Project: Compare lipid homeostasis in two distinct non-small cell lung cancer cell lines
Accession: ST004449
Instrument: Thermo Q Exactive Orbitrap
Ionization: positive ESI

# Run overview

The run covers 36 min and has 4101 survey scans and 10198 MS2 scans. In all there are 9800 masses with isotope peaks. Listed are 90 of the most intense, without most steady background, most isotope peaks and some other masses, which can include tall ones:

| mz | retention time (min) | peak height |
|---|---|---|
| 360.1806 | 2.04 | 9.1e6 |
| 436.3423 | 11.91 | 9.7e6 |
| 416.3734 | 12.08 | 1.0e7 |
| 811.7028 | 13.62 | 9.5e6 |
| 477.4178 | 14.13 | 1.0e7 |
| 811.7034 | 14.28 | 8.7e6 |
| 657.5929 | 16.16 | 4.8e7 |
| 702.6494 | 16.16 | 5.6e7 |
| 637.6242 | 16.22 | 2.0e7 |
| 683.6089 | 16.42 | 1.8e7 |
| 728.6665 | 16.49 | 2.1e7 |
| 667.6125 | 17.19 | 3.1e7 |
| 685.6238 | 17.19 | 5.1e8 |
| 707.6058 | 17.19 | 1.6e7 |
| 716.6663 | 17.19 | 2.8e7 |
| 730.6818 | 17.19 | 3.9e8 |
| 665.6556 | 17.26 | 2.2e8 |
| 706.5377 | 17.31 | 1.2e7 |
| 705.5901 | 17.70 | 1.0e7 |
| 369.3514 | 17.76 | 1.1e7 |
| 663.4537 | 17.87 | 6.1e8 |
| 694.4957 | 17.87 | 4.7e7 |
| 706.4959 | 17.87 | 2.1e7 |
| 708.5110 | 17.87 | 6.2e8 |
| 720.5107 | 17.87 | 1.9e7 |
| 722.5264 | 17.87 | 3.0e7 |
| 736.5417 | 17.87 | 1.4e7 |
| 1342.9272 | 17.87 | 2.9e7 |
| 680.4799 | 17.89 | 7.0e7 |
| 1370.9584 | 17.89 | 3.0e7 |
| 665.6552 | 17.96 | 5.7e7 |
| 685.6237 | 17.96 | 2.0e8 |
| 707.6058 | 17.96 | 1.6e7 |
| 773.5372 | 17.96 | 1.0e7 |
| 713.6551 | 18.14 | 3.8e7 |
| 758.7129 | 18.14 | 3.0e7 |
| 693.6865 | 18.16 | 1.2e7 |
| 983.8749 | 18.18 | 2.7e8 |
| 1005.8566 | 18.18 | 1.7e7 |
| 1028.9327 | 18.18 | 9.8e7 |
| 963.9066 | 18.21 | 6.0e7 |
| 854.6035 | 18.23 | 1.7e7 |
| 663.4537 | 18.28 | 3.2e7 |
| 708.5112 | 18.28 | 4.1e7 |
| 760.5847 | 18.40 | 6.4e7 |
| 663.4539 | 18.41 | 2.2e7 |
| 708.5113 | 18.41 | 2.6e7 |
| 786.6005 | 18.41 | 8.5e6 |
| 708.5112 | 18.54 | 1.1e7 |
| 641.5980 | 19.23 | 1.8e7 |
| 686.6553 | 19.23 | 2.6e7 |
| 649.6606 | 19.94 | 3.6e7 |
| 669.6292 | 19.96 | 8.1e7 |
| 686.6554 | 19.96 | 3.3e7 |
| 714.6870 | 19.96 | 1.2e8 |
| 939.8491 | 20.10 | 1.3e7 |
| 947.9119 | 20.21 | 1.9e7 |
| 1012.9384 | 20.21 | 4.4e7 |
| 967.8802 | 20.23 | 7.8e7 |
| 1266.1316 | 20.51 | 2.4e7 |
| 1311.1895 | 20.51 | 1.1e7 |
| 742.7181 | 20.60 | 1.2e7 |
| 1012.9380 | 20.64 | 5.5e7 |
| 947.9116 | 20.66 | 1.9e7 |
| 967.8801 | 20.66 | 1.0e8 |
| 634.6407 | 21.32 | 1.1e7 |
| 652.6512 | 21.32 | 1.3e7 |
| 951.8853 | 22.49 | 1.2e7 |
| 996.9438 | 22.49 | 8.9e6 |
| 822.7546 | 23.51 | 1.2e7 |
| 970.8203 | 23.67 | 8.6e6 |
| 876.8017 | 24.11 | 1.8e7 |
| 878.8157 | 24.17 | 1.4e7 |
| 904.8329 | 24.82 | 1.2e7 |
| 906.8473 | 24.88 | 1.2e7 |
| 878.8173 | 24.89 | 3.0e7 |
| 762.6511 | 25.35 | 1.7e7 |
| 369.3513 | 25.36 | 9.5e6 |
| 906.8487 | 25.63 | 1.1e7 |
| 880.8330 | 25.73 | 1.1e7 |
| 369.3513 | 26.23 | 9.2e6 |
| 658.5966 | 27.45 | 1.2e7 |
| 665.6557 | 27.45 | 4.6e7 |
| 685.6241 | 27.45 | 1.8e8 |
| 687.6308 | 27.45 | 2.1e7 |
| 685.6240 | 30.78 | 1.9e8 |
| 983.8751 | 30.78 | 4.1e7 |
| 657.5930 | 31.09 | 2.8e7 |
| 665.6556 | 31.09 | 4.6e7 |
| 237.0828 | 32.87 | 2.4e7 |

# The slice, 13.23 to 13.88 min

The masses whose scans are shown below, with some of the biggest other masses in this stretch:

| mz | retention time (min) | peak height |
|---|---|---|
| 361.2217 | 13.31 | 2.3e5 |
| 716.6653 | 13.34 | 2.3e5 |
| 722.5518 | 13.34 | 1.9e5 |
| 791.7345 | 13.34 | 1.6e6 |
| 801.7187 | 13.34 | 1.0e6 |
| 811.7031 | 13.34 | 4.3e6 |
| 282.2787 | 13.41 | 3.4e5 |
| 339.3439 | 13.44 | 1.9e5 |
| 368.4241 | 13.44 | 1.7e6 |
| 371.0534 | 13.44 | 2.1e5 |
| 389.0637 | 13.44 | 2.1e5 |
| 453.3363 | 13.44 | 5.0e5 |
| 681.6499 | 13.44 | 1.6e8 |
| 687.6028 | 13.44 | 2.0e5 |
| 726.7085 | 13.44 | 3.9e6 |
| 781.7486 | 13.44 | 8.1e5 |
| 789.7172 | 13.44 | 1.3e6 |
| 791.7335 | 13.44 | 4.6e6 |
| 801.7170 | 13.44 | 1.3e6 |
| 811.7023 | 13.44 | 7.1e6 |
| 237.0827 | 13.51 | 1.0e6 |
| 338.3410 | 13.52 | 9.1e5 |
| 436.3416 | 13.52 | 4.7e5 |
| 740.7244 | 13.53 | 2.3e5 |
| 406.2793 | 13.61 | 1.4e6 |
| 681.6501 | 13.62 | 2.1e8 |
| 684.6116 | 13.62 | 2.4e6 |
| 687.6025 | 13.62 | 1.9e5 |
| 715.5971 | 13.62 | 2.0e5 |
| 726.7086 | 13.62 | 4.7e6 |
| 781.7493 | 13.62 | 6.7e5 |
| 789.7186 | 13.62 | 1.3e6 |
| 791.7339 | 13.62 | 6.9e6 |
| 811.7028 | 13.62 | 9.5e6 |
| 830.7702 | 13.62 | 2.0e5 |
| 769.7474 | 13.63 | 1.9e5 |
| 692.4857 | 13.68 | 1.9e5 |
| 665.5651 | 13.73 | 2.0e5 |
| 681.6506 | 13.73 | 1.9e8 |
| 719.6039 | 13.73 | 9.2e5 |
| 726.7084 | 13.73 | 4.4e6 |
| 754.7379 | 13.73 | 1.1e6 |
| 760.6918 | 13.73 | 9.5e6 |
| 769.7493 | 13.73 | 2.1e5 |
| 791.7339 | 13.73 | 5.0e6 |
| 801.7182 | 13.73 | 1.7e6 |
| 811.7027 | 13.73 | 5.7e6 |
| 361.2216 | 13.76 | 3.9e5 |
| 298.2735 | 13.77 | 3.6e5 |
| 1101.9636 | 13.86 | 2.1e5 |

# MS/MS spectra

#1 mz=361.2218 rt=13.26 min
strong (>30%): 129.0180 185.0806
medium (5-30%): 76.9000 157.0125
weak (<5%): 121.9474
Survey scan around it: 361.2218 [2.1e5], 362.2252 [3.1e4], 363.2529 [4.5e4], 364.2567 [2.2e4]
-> Tributyl citrate, CCCCOC(=O)CC(O)(CC(=O)OCCCC)C(=O)OCCCC or a close isomer (C18H32O7, [M+H]+). Confidence 0.91.
Structure candidates for C18H32O7 [M+H]+, most likely first: Tributyl citrate, CCCCOC(=O)CC(O)(CC(=O)OCCCC)C(=O)OCCCC: 41% | tris(2-methylpropyl) 2-hydroxypropane-1,2,3-tricarboxylate, CC(C)COC(=O)CC(O)(CC(=O)OCC(C)C)C(=O)OCC(C)C: 5% | none of these: 54%

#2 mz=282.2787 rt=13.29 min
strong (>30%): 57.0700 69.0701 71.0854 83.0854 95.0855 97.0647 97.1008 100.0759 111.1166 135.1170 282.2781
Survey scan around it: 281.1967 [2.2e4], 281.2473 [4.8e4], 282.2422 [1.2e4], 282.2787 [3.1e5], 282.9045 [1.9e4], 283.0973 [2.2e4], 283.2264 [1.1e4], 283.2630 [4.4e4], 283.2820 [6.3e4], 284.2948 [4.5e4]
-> Assigned ions: 135.1170 C10H15+, 111.1166 C8H15+, 97.1008 C7H13+, 83.0854 C6H11+, 69.0701 C5H9+, 57.0700 C4H9+. C18H36NO+; most likely C18H35NO as [M+H]+. No structure assigned. Confidence 0.73.

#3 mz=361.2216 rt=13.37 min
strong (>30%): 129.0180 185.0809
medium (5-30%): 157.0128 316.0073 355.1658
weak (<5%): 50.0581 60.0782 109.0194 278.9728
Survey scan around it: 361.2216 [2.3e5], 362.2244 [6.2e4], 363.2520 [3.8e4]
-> [M+H]+ of C18H32O7; probably Tributyl citrate, CCCCOC(=O)CC(O)(CC(=O)OCCCC)C(=O)OCCCC or a near isomer. Confidence 0.90.
Structure candidates for C18H32O7 [M+H]+, most likely first: Tributyl citrate, CCCCOC(=O)CC(O)(CC(=O)OCCCC)C(=O)OCCCC: 40% | tris(2-methylpropyl) 2-hydroxypropane-1,2,3-tricarboxylate, CC(C)COC(=O)CC(O)(CC(=O)OCC(C)C)C(=O)OCC(C)C: 5% | none of these: 55%

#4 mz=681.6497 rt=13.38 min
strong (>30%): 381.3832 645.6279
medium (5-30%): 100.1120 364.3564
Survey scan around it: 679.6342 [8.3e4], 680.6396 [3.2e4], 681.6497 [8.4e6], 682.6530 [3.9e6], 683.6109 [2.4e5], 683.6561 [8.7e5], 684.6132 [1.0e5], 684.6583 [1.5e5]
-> Ion formula C42H85N2O4+; adduct and structure open. Confidence 1.00. Class: Fatty Acyls.

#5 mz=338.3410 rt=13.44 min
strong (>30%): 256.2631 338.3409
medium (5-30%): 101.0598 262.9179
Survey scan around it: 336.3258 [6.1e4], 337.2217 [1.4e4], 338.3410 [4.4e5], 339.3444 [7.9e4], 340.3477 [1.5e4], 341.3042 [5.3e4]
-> Ion formula C22H44NO+; adduct and structure open. Confidence 0.91.
Structure candidates for C22H43NO [M+H]+, most likely first: N-cyclohexylhexadecanamide, CCCCCCCCCCCCCCCC(=O)NC1CCCCC1: 25% | none of these: 75%

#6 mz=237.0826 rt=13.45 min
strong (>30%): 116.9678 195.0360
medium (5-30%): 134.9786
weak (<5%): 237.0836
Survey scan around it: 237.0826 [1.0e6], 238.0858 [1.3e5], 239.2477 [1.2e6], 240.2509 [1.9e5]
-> Reads as inorganic or metal-containing ion. Confidence 0.93.

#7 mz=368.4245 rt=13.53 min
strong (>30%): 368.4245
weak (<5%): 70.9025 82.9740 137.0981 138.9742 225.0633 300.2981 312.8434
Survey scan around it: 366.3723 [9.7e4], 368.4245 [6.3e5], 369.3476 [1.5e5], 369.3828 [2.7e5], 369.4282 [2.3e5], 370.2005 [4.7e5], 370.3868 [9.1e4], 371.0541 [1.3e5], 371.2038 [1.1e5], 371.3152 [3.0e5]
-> Tentative composition C25H54N+.

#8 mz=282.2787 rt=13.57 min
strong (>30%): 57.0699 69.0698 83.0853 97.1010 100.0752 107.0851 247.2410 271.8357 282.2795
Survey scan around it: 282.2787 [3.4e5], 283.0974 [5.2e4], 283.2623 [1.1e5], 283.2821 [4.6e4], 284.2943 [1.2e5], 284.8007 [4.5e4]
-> Fragments: 247.2410 C18H31+, 100.0752 C5H10NO+, 97.1010 C7H13+, 83.0853 C6H11+, 69.0698 C5H9+, 57.0699 C4H9+. Ion formula C18H36NO+; adduct and structure open. Confidence 0.99. Class: Fatty Acyls.

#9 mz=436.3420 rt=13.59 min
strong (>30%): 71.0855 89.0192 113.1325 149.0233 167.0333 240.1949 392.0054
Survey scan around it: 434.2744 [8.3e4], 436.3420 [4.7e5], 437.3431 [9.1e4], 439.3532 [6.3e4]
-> Ion formula C26H46NO4+; adduct and structure open. Confidence 0.99.

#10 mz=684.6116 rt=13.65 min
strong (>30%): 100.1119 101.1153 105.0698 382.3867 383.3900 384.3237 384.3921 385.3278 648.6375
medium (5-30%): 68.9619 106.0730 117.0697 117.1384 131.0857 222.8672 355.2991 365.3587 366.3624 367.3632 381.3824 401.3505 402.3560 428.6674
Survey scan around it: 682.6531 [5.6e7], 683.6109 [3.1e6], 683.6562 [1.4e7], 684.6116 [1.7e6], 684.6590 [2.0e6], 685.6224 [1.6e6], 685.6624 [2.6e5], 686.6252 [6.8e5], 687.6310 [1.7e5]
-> By mass alone: 131.0857 C10H11+, 117.1384 C6H17N2+, 117.0697 C9H9+, 105.0698 C8H9+, 100.1119 C6H14N+. No confident formula. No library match. The spectrum may be mixed.

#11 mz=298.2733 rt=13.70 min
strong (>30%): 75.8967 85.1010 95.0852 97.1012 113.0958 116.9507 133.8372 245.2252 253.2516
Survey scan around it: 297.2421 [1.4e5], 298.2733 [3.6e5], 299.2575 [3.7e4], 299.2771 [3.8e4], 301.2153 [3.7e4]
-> Assigned product ions: 113.0958 C7H13O+, 97.1012 C7H13+, 95.0852 C7H11+, 85.1010 C6H13+. Ion formula C18H36NO2+; adduct and structure open. Confidence 0.91.

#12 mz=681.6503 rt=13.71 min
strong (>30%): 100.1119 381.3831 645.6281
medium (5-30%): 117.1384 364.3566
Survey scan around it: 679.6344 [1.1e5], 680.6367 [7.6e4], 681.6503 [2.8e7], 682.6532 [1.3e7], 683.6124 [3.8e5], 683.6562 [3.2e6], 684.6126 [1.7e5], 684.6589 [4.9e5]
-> Peaks explained: 645.6281 C42H81N2O2+, 381.3831 C24H49N2O+, 100.1119 C6H14N+. Ion formula C42H85N2O4+; adduct and structure open. Confidence 1.00. Class: Fatty Acyls.

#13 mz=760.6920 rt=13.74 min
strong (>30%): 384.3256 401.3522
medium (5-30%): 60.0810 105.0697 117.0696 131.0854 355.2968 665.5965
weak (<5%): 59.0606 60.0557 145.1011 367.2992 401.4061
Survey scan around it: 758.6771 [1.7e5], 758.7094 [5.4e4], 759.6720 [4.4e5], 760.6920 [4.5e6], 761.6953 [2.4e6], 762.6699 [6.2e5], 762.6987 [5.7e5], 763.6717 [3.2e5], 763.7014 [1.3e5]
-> By mass alone: 131.0854 C10H11+, 117.0696 C9H9+, 105.0697 C8H9+, 60.0810 C3H10N+. No confident formula. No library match.

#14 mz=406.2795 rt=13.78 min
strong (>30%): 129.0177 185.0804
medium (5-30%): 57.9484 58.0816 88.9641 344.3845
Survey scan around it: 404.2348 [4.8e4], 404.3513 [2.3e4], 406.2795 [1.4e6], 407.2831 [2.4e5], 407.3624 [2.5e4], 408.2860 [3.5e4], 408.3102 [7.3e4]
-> C20H40NO7+; most likely C20H36O7 as [M+NH4]+. No structure assigned. Confidence 0.93. Class: Carboxylic acids and derivatives. This scan alone may not settle the call.
Structure candidates for C20H36O7 [M+NH4]+, most likely first: CCCCCCOC(=O)C(O)(CC(=O)OCCCC)CC(=O)OCCCC: 25% | CCCCCCOC(=O)CC(O)(CC(=O)OCCCC)C(=O)OCCCC (in silico): 13% | tributyl 2-ethoxypropane-1,2,3-tricarboxylate, CCCCOC(=O)CC(CC(=O)OCCCC)(OCC)C(=O)OCCCC: 3% | none of these: 59%

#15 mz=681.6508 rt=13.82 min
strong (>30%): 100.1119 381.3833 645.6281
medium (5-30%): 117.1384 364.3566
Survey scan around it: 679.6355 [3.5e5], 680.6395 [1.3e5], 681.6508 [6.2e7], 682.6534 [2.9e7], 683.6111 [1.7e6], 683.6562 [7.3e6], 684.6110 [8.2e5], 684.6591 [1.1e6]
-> Peaks explained: 645.6281 C42H81N2O2+, 381.3833 C24H49N2O+, 100.1119 C6H14N+. Ion formula C42H85N2O4+; adduct and structure open. Confidence 1.00.

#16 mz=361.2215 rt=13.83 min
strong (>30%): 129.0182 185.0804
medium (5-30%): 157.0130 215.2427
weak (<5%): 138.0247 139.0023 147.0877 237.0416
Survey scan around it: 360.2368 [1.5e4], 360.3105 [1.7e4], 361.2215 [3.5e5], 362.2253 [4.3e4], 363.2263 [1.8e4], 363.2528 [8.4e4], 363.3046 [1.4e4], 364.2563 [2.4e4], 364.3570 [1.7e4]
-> Tributyl citrate, CCCCOC(=O)CC(O)(CC(=O)OCCCC)C(=O)OCCCC or a close isomer (C18H32O7, [M+H]+). Confidence 0.91.
Structure candidates for C18H32O7 [M+H]+, most likely first: Tributyl citrate, CCCCOC(=O)CC(O)(CC(=O)OCCCC)C(=O)OCCCC: 41% | tris(2-methylpropyl) 2-hydroxypropane-1,2,3-tricarboxylate, CC(C)COC(=O)CC(O)(CC(=O)OCC(C)C)C(=O)OCC(C)C: 5% | none of these: 54%

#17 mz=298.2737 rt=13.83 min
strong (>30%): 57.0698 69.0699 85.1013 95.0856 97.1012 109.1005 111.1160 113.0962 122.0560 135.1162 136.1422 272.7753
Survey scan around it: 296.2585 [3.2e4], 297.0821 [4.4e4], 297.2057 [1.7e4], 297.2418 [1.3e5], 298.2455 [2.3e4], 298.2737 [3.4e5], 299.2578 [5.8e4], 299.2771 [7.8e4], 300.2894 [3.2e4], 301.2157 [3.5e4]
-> Ion formula C18H36NO2+; adduct and structure open. Confidence 0.99.

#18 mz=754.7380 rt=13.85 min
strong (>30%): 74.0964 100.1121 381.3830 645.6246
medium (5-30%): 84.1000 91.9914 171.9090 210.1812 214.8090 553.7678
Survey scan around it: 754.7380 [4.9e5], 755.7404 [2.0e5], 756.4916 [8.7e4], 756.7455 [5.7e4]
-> By mass alone: 100.1121 C6H14N+, 74.0964 C4H12N+. No confident formula. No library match.

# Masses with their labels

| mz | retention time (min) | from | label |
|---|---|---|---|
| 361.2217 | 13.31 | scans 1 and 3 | Tributyl citrate or an isomer, C18H32O7 [M+H]+, usually a lab contaminant |
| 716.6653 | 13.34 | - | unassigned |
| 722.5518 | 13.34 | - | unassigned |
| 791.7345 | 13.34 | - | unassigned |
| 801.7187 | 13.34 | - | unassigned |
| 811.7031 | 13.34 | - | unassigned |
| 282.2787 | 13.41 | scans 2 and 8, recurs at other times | probably C18H35NO [M+H]+ (perhaps background, or a peak's tail) |
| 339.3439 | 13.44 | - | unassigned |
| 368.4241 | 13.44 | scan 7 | tentatively C25H54N+ |
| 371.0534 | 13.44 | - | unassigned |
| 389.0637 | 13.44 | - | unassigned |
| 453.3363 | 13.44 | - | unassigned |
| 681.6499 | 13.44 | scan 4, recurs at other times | C42H85N2O4+ (perhaps background, or a peak's tail) |
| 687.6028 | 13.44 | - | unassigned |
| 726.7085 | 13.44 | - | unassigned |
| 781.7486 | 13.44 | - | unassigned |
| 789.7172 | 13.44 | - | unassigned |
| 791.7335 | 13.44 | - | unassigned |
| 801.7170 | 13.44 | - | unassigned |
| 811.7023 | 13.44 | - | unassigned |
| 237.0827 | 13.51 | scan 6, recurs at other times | probably an inorganic or metal-containing ion (perhaps background, or a peak's tail) |
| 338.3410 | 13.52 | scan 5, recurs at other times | C22H44NO+ (perhaps background, or a peak's tail) |
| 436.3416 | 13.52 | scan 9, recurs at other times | C26H46NO4+ (perhaps background, or a peak's tail) |
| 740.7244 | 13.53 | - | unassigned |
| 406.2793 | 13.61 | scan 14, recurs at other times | probably C20H36O7 [M+NH4]+ (perhaps background, or a peak's tail) |
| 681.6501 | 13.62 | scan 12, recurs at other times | C42H85N2O4+ (perhaps background, or a peak's tail) |
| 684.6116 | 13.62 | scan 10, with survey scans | probably an isotope peak of 683.6105 |
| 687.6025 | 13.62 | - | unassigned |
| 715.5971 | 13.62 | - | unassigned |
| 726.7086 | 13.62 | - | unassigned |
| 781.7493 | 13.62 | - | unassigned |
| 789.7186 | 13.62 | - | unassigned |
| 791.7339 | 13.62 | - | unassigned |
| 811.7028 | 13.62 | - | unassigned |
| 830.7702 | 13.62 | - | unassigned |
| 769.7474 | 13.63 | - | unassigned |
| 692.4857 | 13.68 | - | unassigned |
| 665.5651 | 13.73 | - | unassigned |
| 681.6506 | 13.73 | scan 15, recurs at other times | C42H85N2O4+ (perhaps background, or a peak's tail) |
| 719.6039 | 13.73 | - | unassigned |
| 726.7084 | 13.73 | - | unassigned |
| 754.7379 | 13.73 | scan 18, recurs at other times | unassigned (perhaps background, or a peak's tail) |
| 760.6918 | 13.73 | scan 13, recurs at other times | unassigned (perhaps background, or a peak's tail) |
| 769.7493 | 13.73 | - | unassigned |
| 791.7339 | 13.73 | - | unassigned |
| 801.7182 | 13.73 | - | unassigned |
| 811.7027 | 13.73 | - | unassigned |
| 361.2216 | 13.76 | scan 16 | Tributyl citrate or an isomer, C18H32O7 [M+H]+, usually a lab contaminant |
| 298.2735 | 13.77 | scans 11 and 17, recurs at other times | C18H36NO2+ (perhaps background, or a peak's tail) |
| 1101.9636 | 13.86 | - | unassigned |